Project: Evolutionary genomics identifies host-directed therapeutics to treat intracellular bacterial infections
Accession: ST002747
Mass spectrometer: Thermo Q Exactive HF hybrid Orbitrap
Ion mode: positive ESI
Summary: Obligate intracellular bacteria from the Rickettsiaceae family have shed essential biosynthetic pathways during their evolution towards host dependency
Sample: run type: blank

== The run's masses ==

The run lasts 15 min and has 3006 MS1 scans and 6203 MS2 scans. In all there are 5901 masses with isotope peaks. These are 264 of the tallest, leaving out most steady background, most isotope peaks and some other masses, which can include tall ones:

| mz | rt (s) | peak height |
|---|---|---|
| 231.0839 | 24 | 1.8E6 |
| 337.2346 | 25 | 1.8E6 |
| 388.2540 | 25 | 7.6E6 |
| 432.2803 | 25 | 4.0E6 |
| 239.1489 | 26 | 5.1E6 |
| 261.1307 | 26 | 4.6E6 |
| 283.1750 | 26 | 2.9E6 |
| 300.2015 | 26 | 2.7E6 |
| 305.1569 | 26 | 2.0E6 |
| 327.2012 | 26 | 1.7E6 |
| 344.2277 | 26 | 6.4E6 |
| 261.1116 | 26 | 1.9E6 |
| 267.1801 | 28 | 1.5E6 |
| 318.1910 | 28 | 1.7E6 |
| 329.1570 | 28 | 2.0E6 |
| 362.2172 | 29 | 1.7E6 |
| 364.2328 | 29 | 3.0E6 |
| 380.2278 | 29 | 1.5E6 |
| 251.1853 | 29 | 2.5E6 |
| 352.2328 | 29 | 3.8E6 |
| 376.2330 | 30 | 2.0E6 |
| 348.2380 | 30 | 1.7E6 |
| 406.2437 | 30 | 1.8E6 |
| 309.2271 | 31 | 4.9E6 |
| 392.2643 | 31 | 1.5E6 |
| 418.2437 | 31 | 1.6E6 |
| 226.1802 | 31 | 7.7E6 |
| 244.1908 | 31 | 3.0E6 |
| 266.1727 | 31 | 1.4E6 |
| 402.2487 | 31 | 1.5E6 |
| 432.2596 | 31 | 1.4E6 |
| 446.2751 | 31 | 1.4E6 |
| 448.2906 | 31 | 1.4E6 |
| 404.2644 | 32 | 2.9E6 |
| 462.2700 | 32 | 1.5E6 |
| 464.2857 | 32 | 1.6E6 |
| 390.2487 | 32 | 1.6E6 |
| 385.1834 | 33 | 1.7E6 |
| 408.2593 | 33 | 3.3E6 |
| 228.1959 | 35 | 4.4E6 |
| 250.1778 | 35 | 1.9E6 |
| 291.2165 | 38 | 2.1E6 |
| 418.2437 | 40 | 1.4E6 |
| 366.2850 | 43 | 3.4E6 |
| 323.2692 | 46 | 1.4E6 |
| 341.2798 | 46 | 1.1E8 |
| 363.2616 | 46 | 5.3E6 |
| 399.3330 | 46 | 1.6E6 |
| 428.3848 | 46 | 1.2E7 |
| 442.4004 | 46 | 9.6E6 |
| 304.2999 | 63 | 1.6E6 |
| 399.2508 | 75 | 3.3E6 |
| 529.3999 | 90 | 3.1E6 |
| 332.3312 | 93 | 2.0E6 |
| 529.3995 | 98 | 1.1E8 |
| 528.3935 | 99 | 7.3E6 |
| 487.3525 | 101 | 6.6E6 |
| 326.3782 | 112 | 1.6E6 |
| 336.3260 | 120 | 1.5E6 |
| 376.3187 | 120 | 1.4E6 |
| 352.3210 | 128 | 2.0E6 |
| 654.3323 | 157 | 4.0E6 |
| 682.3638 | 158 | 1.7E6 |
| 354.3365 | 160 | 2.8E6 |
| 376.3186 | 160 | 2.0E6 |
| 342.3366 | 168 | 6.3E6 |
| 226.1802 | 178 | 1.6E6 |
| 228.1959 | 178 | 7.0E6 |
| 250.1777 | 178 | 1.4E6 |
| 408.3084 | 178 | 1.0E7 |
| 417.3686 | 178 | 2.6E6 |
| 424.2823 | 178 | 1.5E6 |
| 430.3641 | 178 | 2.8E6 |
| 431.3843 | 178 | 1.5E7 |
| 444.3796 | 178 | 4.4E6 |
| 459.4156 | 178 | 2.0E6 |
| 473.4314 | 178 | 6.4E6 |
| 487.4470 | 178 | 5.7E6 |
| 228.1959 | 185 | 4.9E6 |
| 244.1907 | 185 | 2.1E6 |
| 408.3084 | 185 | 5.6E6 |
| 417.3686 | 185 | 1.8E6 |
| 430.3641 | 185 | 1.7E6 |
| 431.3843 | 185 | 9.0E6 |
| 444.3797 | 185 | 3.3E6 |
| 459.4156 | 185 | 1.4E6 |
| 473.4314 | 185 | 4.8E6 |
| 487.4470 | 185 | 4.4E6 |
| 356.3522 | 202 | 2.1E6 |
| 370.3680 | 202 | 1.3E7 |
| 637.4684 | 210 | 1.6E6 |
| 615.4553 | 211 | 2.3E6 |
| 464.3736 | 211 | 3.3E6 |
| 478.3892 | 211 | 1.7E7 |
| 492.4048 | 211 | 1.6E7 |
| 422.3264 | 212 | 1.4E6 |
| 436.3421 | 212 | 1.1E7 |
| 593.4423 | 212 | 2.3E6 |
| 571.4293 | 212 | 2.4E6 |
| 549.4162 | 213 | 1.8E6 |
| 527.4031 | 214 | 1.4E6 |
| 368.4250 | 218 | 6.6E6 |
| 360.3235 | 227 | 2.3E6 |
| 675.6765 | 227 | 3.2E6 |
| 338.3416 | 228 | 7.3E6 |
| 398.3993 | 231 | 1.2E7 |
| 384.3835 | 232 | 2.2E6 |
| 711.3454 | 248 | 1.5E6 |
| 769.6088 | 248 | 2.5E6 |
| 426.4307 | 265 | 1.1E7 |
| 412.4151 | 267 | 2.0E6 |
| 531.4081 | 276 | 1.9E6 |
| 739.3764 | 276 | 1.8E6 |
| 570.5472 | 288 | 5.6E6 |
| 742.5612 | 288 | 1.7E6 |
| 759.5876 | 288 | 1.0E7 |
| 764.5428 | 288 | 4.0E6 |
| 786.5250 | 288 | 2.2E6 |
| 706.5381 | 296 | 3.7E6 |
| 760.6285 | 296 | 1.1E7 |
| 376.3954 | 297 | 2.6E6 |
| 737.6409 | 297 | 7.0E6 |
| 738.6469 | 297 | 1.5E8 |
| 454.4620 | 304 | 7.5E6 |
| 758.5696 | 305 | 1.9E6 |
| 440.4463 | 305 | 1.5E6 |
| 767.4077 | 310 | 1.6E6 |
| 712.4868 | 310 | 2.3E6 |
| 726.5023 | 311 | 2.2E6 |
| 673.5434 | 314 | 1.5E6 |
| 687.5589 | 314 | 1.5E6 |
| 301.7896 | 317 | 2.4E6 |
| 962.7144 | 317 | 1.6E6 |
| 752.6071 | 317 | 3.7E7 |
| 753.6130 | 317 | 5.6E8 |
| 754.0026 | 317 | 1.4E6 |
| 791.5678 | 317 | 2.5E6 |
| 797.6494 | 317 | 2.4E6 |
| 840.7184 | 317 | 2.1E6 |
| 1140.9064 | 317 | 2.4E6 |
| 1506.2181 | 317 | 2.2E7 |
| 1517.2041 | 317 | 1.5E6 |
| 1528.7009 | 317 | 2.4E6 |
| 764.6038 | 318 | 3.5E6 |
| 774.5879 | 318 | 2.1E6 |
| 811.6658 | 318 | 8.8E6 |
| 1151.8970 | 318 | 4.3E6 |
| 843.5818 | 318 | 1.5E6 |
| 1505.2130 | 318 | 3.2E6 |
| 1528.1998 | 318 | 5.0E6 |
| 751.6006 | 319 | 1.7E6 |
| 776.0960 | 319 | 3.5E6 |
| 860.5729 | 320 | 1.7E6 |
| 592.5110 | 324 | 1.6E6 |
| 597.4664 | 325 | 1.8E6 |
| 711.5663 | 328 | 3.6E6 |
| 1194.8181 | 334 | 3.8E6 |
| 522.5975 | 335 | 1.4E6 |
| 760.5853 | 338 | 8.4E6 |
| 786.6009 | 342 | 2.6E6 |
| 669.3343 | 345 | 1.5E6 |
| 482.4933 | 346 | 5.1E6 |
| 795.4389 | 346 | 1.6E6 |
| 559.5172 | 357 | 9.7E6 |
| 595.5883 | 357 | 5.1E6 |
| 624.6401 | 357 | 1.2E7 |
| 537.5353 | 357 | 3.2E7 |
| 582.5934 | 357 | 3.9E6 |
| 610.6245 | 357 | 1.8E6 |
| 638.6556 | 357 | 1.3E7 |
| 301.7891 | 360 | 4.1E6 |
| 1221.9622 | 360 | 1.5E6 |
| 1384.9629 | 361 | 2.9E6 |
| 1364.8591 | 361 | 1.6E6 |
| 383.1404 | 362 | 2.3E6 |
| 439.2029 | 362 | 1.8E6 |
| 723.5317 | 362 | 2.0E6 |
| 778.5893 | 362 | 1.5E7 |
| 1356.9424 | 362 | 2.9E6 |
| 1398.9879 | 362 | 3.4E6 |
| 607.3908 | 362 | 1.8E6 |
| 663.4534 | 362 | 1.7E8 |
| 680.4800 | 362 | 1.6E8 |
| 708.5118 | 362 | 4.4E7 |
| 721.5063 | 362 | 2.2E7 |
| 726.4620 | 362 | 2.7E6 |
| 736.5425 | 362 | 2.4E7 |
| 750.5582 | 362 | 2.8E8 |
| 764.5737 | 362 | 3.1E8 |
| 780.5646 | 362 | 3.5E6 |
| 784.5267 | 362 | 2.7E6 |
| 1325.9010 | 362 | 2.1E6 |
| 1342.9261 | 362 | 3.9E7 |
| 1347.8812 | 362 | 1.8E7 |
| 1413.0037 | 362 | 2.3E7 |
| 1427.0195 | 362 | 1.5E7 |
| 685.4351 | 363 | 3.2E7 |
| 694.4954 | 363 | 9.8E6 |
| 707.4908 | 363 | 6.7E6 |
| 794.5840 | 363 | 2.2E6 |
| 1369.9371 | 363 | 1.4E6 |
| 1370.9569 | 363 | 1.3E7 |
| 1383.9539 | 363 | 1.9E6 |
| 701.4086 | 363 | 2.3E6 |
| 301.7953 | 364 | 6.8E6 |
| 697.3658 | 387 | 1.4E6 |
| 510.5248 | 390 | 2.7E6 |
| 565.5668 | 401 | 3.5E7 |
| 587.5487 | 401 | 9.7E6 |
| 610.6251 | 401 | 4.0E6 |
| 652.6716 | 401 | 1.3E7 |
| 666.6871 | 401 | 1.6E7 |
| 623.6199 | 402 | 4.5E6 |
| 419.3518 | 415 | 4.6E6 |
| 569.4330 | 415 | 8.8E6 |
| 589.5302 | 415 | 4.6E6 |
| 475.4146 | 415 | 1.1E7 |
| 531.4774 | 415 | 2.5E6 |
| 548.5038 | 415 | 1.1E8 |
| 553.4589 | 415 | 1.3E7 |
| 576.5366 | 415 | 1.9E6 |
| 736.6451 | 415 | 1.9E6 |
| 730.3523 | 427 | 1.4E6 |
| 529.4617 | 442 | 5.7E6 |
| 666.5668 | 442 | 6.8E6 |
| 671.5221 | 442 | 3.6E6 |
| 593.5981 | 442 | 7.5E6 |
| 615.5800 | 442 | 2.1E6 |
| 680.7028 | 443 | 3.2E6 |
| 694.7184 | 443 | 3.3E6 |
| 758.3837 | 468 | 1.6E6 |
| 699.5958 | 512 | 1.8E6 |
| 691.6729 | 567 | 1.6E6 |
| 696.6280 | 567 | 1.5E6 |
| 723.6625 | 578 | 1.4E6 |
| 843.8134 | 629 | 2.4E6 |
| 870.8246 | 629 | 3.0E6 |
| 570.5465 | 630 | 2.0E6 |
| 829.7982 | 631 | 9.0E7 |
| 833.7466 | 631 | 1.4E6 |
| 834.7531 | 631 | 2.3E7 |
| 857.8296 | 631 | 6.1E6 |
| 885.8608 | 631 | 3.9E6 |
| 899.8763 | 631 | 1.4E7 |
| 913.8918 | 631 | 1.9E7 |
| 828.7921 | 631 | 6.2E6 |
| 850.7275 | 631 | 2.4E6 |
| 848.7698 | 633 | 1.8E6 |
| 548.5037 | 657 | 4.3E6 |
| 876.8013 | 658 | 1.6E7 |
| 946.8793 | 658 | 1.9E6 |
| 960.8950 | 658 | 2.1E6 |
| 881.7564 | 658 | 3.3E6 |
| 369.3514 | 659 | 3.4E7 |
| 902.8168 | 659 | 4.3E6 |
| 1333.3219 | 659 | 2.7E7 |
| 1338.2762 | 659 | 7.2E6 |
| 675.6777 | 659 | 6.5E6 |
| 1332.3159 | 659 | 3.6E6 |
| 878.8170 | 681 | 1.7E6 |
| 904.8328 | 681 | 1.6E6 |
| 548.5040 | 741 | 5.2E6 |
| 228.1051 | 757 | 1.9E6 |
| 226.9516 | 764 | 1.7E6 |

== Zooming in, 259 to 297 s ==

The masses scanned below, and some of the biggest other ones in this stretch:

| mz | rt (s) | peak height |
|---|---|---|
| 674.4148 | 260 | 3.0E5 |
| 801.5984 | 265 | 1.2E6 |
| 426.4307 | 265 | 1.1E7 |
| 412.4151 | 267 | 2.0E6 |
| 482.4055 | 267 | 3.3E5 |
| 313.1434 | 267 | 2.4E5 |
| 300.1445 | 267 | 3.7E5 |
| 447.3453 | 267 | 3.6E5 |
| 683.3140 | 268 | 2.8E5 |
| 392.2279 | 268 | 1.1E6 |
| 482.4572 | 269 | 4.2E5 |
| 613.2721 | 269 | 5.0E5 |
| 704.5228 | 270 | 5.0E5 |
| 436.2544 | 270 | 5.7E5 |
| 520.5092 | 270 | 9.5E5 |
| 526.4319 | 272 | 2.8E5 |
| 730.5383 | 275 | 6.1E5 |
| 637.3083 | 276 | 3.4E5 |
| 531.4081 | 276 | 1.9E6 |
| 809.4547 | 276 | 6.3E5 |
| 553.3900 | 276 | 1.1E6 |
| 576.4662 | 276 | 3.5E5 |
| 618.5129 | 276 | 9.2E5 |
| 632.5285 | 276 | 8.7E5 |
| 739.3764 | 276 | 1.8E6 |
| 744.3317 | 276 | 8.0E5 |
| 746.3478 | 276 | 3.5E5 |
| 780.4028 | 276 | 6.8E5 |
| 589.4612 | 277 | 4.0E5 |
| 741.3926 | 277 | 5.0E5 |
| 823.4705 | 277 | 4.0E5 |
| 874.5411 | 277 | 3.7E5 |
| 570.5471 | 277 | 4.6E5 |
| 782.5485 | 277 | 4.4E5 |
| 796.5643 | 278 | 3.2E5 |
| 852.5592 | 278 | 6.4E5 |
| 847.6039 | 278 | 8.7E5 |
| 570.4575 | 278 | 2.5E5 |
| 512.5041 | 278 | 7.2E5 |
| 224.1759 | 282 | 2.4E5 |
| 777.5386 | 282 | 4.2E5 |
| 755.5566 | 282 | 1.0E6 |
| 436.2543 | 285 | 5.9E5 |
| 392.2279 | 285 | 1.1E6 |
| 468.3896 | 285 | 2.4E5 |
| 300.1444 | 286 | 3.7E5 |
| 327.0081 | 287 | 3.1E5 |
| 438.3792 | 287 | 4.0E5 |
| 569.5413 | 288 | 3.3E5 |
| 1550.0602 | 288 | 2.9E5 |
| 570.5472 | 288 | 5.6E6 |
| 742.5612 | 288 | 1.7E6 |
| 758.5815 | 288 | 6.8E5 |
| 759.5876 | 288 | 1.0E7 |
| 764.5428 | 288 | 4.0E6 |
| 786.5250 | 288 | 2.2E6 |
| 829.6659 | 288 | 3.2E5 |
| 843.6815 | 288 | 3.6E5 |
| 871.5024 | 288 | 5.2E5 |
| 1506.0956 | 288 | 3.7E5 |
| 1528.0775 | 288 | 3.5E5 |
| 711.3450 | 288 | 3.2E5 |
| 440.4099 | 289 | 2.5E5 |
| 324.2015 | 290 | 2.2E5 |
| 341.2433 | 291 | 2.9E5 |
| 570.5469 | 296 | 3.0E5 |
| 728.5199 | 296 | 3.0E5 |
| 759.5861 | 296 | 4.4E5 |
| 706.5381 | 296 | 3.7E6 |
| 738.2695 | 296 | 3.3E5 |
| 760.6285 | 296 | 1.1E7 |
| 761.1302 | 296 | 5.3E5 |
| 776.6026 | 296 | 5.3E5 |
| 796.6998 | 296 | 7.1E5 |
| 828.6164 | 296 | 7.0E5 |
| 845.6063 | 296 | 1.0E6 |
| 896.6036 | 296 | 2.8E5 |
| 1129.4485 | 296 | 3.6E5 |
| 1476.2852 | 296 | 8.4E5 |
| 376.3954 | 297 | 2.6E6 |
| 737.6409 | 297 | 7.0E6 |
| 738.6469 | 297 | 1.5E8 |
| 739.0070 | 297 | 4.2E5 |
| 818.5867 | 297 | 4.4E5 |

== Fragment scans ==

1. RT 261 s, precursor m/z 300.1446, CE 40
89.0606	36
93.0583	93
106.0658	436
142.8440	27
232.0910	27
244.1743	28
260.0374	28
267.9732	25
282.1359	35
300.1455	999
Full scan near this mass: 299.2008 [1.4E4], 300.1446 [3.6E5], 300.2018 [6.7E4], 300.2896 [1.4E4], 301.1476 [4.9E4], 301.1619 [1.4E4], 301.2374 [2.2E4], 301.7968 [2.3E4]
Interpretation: Ranked ion formulas (unconfirmed): C14H22NO6+ 0.89. The first would be C14H21NO6 as [M+H]+. Under C14H22NO6+: assigned ions: 282.1359 C14H20NO5+, 106.0658 C7H8N+, 89.0606 C4H9O2+.

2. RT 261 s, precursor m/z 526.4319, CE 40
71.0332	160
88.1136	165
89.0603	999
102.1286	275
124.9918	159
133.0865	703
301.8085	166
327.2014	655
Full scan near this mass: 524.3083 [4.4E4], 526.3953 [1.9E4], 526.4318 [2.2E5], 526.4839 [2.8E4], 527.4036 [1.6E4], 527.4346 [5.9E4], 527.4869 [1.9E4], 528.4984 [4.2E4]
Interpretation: Composition C27H60NO8+; not identified further. This scan alone may not settle the call. Estimated probability 0.97.

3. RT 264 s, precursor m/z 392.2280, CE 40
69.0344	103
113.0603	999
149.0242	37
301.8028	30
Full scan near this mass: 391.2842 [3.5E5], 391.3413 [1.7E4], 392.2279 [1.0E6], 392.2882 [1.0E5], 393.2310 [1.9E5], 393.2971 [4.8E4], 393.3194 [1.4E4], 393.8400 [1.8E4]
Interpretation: [M+NH4]+ of C18H30O8; best candidate, uncertain: C=C(C)C(=O)OCCOCCOCCOCCOCCOC(=O)C(=C)C. Estimated probability 0.67.
Peak assignments:
69.0344: C4H5O+
113.0603: C6H9O2+
Structure candidates for C18H30O8 [M+NH4]+, most likely first:
C=C(C)C(=O)OCCOCCOCCOCCOCCOC(=O)C(=C)C: 67%
not listed: 33%

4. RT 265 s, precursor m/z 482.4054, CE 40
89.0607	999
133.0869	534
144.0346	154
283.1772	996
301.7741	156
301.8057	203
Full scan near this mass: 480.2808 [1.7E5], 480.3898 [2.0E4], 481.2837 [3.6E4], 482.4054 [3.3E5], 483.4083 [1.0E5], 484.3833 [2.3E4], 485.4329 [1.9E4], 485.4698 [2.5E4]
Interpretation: C25H56NO7+; most likely C25H52O7 as [M+NH4]+. No structure assigned. Estimated probability 0.90.
Peak assignments:
283.1772: C12H27O7+
Structure candidates for C25H52O7 [M+NH4]+, most likely first:
CCCCCCCCCCCCCOCCOCCOCCOCCOCCOCCO: 28%
CCCCCCCCCCCC(C)OCCOCCOCCOCCOCCOCCO (in silico): 6%
not listed: 66%

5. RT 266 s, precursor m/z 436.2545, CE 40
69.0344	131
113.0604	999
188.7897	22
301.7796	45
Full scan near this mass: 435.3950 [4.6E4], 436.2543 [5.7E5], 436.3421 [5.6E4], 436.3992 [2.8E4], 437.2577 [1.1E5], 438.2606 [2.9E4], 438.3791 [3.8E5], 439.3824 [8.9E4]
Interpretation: [M+NH4]+ of C20H34O9; best candidate, uncertain: C=C(C)C(=O)OCCOCCOCCOCCOCCOCCOC(=O)C(=C)C. Estimated probability 0.68.
Peak assignments:
69.0344: C4H5O+
113.0604: C6H9O2+
Structure candidates for C20H34O9 [M+NH4]+, most likely first:
C=C(C)C(=O)OCCOCCOCCOCCOCCOCCOC(=O)C(=C)C: 68%
not listed: 32%

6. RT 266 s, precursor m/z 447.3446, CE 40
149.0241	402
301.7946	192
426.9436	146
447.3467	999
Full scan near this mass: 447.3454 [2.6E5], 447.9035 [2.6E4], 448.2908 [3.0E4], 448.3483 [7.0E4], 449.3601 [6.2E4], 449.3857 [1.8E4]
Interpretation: Ion formula probably C26H48NaO4+.

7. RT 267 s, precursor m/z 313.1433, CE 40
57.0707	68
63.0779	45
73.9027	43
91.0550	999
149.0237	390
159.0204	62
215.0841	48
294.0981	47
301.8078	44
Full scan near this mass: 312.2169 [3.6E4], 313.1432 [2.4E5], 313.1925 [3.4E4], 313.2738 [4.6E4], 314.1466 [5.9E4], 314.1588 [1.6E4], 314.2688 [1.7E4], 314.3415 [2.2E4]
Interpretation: Likely Benzyl butyl phthalate, CCCCOC(=O)c1ccccc1C(=O)OCc1ccccc1 or a close isomer (C19H20O4, [M+H]+). Estimated probability 0.81.
Peak assignments:
57.0707: C4H9+
91.0550: C7H7+
149.0237: C8H5O3+

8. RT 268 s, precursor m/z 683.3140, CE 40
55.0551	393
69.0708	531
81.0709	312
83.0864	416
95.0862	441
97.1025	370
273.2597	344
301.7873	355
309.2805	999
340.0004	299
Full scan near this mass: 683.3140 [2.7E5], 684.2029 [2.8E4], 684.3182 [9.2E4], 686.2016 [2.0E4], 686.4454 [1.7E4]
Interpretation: Fragments with one fitting formula: 95.0862 C7H11+, 83.0864 C6H11+.

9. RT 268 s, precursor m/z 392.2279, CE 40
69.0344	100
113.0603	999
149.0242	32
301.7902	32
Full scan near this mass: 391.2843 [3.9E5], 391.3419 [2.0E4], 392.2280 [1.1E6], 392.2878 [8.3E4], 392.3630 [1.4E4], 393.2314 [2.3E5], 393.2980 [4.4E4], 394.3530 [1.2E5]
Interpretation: [M+NH4]+ of C18H30O8; a weak lead is C=C(C)C(=O)OCCOCCOCCOCCOCCOC(=O)C(=C)C or something close to it. Estimated probability 0.52.
Peak assignments:
69.0344: C4H5O+
113.0603: C6H9O2+
Structure candidates for C18H30O8 [M+NH4]+, most likely first:
C=C(C)C(=O)OCCOCCOCCOCCOCCOC(=O)C(=C)C: 37%
not listed: 63%

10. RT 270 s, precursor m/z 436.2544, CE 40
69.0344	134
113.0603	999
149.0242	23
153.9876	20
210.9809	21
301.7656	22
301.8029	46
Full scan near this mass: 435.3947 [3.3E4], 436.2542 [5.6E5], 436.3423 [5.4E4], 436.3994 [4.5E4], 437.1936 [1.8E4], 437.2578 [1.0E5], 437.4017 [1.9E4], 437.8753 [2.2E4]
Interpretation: [M+NH4]+ of C20H34O9; best candidate, uncertain: C=C(C)C(=O)OCCOCCOCCOCCOCCOCCOC(=O)C(=C)C. Estimated probability 0.68.
Peak assignments:
69.0344: C4H5O+
113.0603: C6H9O2+
Structure candidates for C20H34O9 [M+NH4]+, most likely first:
C=C(C)C(=O)OCCOCCOCCOCCOCCOCCOC(=O)C(=C)C: 68%
not listed: 32%

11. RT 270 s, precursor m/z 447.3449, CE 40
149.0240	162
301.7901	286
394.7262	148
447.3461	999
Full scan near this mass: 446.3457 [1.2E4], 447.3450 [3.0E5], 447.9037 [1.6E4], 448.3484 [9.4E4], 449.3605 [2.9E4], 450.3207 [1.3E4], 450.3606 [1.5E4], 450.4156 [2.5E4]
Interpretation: Ion formula probably C26H48NaO4+. This scan alone may not settle the call.

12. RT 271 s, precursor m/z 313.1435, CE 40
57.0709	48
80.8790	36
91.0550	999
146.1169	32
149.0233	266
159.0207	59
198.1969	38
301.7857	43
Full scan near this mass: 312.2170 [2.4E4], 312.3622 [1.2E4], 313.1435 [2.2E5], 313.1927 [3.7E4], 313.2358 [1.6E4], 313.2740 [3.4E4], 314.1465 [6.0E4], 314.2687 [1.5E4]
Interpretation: Likely Benzyl butyl phthalate, CCCCOC(=O)c1ccccc1C(=O)OCc1ccccc1 or a close isomer (C19H20O4, [M+H]+). This scan alone may not settle the call. Estimated probability 0.80.
Peak assignments:
57.0709: C4H9+
91.0550: C7H7+
149.0233: C8H5O3+

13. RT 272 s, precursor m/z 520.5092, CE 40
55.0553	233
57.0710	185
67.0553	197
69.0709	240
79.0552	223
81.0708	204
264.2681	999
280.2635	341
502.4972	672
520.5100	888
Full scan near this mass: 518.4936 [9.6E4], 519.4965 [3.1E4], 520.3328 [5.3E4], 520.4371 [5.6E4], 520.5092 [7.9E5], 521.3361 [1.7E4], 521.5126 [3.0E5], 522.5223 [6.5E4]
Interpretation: Composition C34H66NO2+; not identified further.

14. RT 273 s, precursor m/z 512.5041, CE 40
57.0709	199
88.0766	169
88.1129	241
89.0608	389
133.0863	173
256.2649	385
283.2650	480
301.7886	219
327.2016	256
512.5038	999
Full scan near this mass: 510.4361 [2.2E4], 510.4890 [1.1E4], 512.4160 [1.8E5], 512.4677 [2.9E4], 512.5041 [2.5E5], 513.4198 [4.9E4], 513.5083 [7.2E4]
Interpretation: Fragments with one fitting formula: 133.0863 C6H13O3+, 88.1129 C5H14N+, 88.0766 C4H10NO+. Often a marker: 133.0863 (polyethylene glycol unit); isomers are possible.

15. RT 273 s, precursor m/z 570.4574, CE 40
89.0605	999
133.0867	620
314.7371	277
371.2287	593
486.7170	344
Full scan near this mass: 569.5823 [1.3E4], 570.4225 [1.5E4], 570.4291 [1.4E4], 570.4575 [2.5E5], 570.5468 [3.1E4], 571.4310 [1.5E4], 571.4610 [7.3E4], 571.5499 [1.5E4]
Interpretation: C29H64NO9+; most likely C29H60O9 as [M+NH4]+. No structure assigned. This scan alone may not settle the call. Estimated probability 0.90.
Peak assignments:
89.0605: C4H9O2+
133.0867: C6H13O3+
Structure candidates for C29H60O9 [M+NH4]+, most likely first:
CCCCCCCCCCCC(C)OCCOCCOCCOCCOCCOCCOCCOCCO: 23%
CCCCCCCCCCCCCOCCOCCOCCOCCOCCOCCOCCOCCO: 13%
CCCCCCCCCCC(CC)OCCOCCOCCOCCOCCOCCOCCOCCO (in silico): 3%
CCCCCCC(CCCCCC)OCCOCCOCCOCCOCCOCCOCCOCCO (in silico): 3%
not listed: 58%

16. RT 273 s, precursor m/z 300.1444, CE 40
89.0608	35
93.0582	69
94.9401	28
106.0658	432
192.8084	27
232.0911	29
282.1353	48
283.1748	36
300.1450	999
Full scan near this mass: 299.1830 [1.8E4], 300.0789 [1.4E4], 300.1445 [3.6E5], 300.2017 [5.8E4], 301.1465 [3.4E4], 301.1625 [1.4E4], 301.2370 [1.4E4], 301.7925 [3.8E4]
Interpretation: Precursor loses H2O to 282.1353. Ranked ion formulas (unconfirmed): C14H22NO6+ 0.89. The first would be C14H21NO6 as [M+H]+. Under C14H22NO6+: fragment formulas: 282.1353 C14H20NO5+, 106.0658 C7H8N+, 89.0608 C4H9O2+.

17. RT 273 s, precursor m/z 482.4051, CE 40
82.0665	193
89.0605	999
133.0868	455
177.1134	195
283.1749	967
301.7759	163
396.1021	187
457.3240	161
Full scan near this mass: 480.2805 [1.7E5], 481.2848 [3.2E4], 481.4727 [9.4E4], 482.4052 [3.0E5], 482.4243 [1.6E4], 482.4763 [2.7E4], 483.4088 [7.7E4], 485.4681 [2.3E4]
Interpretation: C25H56NO7+; most likely C25H52O7 as [M+NH4]+. No structure assigned. This scan alone may not settle the call. Estimated probability 0.91.
Structure candidates for C25H52O7 [M+NH4]+, most likely first:
CCCCCCCCCCCCCOCCOCCOCCOCCOCCOCCO: 23%
CCCCCCCCCCCC(C)OCCOCCOCCOCCOCCOCCO (in silico): 5%
not listed: 72%

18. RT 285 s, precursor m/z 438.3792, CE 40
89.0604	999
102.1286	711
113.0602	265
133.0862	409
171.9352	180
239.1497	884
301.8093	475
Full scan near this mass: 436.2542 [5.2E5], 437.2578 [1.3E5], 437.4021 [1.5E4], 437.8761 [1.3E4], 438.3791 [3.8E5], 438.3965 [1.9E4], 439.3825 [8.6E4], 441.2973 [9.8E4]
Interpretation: Ion formula probably C23H52NO6+. Estimated probability 0.75. Class: Organooxygen compounds.
Peak assignments:
113.0602: C6H9O2+
239.1497: C10H23O6+

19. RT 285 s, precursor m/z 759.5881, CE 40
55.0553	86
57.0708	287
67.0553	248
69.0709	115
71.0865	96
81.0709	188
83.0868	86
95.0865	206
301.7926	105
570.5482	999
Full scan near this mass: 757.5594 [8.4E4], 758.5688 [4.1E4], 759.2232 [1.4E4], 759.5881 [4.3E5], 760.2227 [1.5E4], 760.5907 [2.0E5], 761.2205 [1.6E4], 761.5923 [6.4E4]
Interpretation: Fragments with one fitting formula: 95.0865 C7H11+. Ranked ion formulas (unconfirmed): C45H79N2O7+ 0.15.

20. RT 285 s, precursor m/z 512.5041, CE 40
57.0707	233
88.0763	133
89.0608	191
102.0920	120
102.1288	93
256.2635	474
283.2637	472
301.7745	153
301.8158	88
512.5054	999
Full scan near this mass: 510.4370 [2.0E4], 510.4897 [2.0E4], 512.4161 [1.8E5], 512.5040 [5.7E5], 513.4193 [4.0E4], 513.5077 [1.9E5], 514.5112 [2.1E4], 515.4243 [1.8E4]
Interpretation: Composition C32H66NO3+; not identified further.

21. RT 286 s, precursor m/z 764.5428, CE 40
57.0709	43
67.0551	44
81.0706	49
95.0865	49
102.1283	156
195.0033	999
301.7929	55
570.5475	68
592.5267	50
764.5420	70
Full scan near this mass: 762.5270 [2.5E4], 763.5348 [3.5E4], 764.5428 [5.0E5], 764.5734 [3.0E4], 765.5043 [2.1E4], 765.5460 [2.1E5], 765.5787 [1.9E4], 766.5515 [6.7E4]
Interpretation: Ion formula probably C40H79NO10P+. This scan alone may not settle the call. Much of the strong signal is not assigned to this ion.

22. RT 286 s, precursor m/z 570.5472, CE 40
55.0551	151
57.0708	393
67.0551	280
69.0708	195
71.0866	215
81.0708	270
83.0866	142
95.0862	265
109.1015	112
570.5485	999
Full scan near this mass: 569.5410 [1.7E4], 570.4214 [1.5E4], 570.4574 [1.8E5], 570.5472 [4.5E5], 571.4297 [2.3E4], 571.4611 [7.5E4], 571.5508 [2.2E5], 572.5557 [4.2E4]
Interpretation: Fragments with one fitting formula: 109.1015 C8H13+, 95.0862 C7H11+, 81.0708 C6H9+, 67.0551 C5H7+.

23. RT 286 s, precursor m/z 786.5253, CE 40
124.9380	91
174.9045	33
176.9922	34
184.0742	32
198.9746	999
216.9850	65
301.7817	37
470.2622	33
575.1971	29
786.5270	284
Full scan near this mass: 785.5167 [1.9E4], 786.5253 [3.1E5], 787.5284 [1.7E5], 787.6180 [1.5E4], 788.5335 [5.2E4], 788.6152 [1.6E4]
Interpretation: Elutes with scan 21, and together they fit one molecule, C40H78NO10P, as [M+H]+ there and [M+Na]+ here. Going by this scan only: Composition C42H77NO10P+; not identified further. This scan alone may not settle the call.

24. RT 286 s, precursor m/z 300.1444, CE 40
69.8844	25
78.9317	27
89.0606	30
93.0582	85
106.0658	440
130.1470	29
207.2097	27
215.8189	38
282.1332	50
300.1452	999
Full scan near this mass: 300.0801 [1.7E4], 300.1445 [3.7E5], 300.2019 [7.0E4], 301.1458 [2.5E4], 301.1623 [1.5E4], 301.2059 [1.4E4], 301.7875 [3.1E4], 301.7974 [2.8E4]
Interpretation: Ranked ion formulas (unconfirmed): C14H22NO6+ 0.91. The first would be C14H21NO6 as [M+H]+. Under C14H22NO6+: peaks explained: 106.0658 C7H8N+, 89.0606 C4H9O2+.

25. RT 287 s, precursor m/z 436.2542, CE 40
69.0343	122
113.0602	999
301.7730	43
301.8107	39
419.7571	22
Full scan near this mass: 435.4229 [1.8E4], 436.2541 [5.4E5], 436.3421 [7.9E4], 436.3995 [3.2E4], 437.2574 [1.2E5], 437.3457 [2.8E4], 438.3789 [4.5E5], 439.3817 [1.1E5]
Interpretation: [M+NH4]+ of C20H34O9; best candidate, uncertain: C=C(C)C(=O)OCCOCCOCCOCCOCCOCCOC(=O)C(=C)C. Estimated probability 0.68.
Peak assignments:
69.0343: C4H5O+
113.0602: C6H9O2+
Structure candidates for C20H34O9 [M+NH4]+, most likely first:
C=C(C)C(=O)OCCOCCOCCOCCOCCOCCOC(=O)C(=C)C: 68%
not listed: 32%

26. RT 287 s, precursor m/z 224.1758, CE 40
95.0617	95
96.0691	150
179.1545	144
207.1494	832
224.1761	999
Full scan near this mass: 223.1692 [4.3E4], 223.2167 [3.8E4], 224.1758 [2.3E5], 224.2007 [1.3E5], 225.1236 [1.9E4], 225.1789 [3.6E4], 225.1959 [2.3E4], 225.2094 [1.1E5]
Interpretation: Composition C12H22N3O+; not identified further.

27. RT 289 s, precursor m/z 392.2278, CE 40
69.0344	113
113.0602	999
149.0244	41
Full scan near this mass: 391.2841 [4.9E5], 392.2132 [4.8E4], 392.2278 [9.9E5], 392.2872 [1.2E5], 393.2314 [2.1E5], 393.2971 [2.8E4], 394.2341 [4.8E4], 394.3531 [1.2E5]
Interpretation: [M+NH4]+ of C18H30O8; best candidate, uncertain: C=C(C)C(=O)OCCOCCOCCOCCOCCOC(=O)C(=C)C. Estimated probability 0.68.
Peak assignments:
69.0344: C4H5O+
113.0602: C6H9O2+
149.0244: C8H5O3+
Structure candidates for C18H30O8 [M+NH4]+, most likely first:
C=C(C)C(=O)OCCOCCOCCOCCOCCOC(=O)C(=C)C: 68%
not listed: 32%

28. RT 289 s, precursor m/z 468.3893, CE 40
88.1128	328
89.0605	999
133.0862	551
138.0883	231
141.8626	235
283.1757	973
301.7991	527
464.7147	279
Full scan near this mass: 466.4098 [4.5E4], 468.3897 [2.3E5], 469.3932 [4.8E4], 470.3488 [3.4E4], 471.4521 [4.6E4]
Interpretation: Ion formula probably C24H54NO7+.

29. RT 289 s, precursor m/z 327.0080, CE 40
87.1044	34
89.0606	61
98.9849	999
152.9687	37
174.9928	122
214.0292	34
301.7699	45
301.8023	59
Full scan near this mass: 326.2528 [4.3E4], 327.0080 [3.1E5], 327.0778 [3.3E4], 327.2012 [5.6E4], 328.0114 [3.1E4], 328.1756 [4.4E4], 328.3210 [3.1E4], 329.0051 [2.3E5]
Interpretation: Composition C9H19Cl3O4P+; not identified further.

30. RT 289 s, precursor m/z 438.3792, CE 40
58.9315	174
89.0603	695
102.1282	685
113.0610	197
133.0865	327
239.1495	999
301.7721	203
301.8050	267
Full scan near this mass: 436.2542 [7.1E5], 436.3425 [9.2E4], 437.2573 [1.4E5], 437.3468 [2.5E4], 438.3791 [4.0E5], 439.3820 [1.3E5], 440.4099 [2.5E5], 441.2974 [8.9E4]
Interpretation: Ion formula probably C23H52NO6+. Estimated probability 0.75.
Peak assignments:
113.0610: C6H9O2+
239.1495: C10H23O6+

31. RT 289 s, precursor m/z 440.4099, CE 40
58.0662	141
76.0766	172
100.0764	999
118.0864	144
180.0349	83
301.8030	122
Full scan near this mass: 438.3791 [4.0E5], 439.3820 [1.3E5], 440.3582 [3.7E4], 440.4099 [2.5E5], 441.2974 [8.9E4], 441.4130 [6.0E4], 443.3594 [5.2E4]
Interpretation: C27H54NO3+; most likely C27H53NO3 as [M+H]+. No structure assigned. Estimated probability 0.97.
Peak assignments:
58.0662: C3H8N+
76.0766: C3H10NO+
100.0764: C5H10NO+
118.0864: C5H12NO2+

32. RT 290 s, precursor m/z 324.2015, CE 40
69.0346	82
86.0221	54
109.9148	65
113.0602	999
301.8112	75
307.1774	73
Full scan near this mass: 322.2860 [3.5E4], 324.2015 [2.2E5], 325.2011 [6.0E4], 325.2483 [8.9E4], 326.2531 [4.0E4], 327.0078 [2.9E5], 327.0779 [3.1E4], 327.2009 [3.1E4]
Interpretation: Ion formula probably C14H30NO7+. Estimated probability 0.51.
Peak assignments:
69.0346: C4H5O+
113.0602: C6H9O2+
307.1774: C14H27O7+
Structure candidates for C14H26O7 [M+NH4]+, most likely first:
C=C(C)C(=O)OCCOCCOCCOCCOCCO: 27%
not listed: 73%

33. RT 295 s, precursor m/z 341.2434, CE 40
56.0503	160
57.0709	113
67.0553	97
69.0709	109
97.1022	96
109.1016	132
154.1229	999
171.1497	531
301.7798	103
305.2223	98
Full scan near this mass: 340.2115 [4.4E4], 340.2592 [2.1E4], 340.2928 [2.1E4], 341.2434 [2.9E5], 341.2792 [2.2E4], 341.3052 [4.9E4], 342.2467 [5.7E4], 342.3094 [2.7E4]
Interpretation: Composition C18H33N2O4+; not identified further. Estimated probability 0.95.
Peak assignments:
56.0503: C3H6N+
57.0709: C4H9+
67.0553: C5H7+
69.0709: C5H9+
97.1022: C7H13+
109.1016: C8H13+
154.1229: C9H16NO+
171.1497: C9H19N2O+

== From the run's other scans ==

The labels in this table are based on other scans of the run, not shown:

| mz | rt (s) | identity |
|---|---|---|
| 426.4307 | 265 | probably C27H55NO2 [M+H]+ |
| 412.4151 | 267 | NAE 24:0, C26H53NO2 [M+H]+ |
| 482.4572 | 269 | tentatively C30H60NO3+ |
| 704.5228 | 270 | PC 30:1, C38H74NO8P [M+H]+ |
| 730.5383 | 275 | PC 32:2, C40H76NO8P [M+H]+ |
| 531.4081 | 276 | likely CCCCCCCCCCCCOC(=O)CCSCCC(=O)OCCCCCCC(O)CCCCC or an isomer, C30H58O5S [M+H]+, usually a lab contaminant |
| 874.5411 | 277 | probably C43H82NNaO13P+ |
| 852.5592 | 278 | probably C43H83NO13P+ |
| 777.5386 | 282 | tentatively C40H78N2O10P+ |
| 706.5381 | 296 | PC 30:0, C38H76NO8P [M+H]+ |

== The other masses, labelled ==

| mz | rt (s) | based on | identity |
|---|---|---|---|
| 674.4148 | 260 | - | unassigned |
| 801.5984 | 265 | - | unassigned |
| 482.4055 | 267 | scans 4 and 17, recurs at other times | probably C25H52O7 [M+NH4]+ (perhaps background, or a peak's tail) |
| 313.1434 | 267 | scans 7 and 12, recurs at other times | likely Benzyl butyl phthalate or an isomer, C19H20O4 [M+H]+, usually a lab contaminant (perhaps background, or a peak's tail) |
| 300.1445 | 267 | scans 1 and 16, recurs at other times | unassigned (perhaps background, or a peak's tail) |
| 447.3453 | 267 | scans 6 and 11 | tentatively C26H48NaO4+ |
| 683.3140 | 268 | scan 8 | unassigned |
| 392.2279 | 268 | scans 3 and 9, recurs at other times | tentatively C=C(C)C(=O)OCCOCCOCCOCCOCCOC(=O)C(=C)C, C18H30O8 [M+NH4]+, usually a lab contaminant (perhaps background, or a peak's tail) |
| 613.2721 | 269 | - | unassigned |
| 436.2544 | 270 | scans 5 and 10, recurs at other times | tentatively C=C(C)C(=O)OCCOCCOCCOCCOCCOCCOC(=O)C(=C)C, C20H34O9 [M+NH4]+, usually a lab contaminant (perhaps background, or a peak's tail) |
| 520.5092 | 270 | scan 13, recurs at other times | probably C34H66NO2+ (perhaps background, or a peak's tail) |
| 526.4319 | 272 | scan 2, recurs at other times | probably C27H60NO8+ (perhaps background, or a peak's tail) |
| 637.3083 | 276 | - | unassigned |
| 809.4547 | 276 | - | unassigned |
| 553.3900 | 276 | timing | probably [M+Na]+ of the molecule that gives 531.4081 (likely CCCCCCCCCCCCOC(=O)CCSCCC(=O)OCCCCCCC(O)CCCCC or an isomer), usually a lab contaminant |
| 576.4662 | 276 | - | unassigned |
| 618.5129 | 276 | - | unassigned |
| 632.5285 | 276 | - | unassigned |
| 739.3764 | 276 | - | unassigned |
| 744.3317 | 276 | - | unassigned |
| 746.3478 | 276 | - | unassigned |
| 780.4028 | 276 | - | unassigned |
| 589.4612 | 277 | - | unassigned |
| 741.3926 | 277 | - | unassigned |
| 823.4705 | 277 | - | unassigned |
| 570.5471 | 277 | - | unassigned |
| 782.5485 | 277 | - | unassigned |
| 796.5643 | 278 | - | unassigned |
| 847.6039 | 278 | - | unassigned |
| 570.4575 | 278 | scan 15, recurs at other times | probably C29H60O9 [M+NH4]+ (perhaps background, or a peak's tail) |
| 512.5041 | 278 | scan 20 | probably C32H66NO3+ |
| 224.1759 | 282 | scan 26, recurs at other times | probably C12H22N3O+ (perhaps background, or a peak's tail) |
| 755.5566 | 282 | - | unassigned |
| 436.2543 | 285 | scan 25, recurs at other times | tentatively C=C(C)C(=O)OCCOCCOCCOCCOCCOCCOC(=O)C(=C)C, C20H34O9 [M+NH4]+, usually a lab contaminant (perhaps background, or a peak's tail) |
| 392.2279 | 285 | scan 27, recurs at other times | tentatively C=C(C)C(=O)OCCOCCOCCOCCOCCOC(=O)C(=C)C, C18H30O8 [M+NH4]+, usually a lab contaminant (perhaps background, or a peak's tail) |
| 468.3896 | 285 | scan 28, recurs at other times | tentatively C24H54NO7+ (perhaps background, or a peak's tail) |
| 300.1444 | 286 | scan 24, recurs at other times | unassigned (perhaps background, or a peak's tail) |
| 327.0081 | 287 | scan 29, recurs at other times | probably C9H19Cl3O4P+ (perhaps background, or a peak's tail) |
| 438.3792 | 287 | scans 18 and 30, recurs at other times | tentatively C23H52NO6+ (perhaps background, or a peak's tail) |
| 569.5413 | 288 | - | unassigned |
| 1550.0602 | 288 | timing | probably [2M+Na]+ of the molecule that gives 764.5428 (tentatively C40H78NO10P) |
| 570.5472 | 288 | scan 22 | unassigned |
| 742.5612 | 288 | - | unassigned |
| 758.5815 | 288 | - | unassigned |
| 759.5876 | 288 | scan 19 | unassigned |
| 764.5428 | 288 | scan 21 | tentatively C40H79NO10P+ (the spectrum may be mixed), which with 1528.0775 and 1550.0602 fits [M+H]+ of C40H78NO10P |
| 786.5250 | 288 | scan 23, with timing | probably C42H77NO10P+, though it may just be [M+Na]+ of the molecule that gives 764.5428 (tentatively C40H78NO10P) |
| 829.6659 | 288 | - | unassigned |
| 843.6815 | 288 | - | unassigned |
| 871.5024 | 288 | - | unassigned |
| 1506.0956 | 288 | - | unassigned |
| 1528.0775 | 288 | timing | probably [2M+H]+ of the molecule that gives 764.5428 (tentatively C40H78NO10P) |
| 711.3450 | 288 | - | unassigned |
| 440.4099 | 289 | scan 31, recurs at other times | probably C27H53NO3 [M+H]+ (perhaps background, or a peak's tail) |
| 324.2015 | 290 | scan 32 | tentatively C14H30NO7+ |
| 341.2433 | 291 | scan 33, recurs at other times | C18H33N2O4+ (perhaps background, or a peak's tail) |
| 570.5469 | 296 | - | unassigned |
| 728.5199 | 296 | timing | probably [M+Na]+ of the molecule that gives 706.5381 (PC 30:0) |
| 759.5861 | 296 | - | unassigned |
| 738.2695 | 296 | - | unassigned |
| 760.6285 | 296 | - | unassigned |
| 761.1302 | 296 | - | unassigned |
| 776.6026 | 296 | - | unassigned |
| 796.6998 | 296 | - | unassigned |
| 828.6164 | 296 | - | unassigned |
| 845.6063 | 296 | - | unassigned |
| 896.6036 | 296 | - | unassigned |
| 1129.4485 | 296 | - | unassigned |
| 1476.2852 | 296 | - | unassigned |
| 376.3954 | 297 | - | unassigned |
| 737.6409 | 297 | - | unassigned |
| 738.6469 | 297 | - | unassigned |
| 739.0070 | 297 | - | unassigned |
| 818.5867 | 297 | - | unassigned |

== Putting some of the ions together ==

- At 276 s, 2 masses probably come from one molecule, likely CCCCCCCCCCCCOC(=O)CCSCCC(=O)OCCCCCCC(O)CCCCC or an isomer (C30H58O5S), usually a lab contaminant: 531.4081 [M+H]+ and 553.3900 [M+Na]+.
- At 288 s, 3 masses probably come from one molecule, C40H78NO10P: 764.5428 [M+H]+, 1528.0775 [2M+H]+ and 1550.0602 [2M+Na]+.
- At 296 s, 2 masses probably come from one molecule, PC 30:0 (C38H76NO8P): 706.5381 [M+H]+ and 728.5199 [M+Na]+.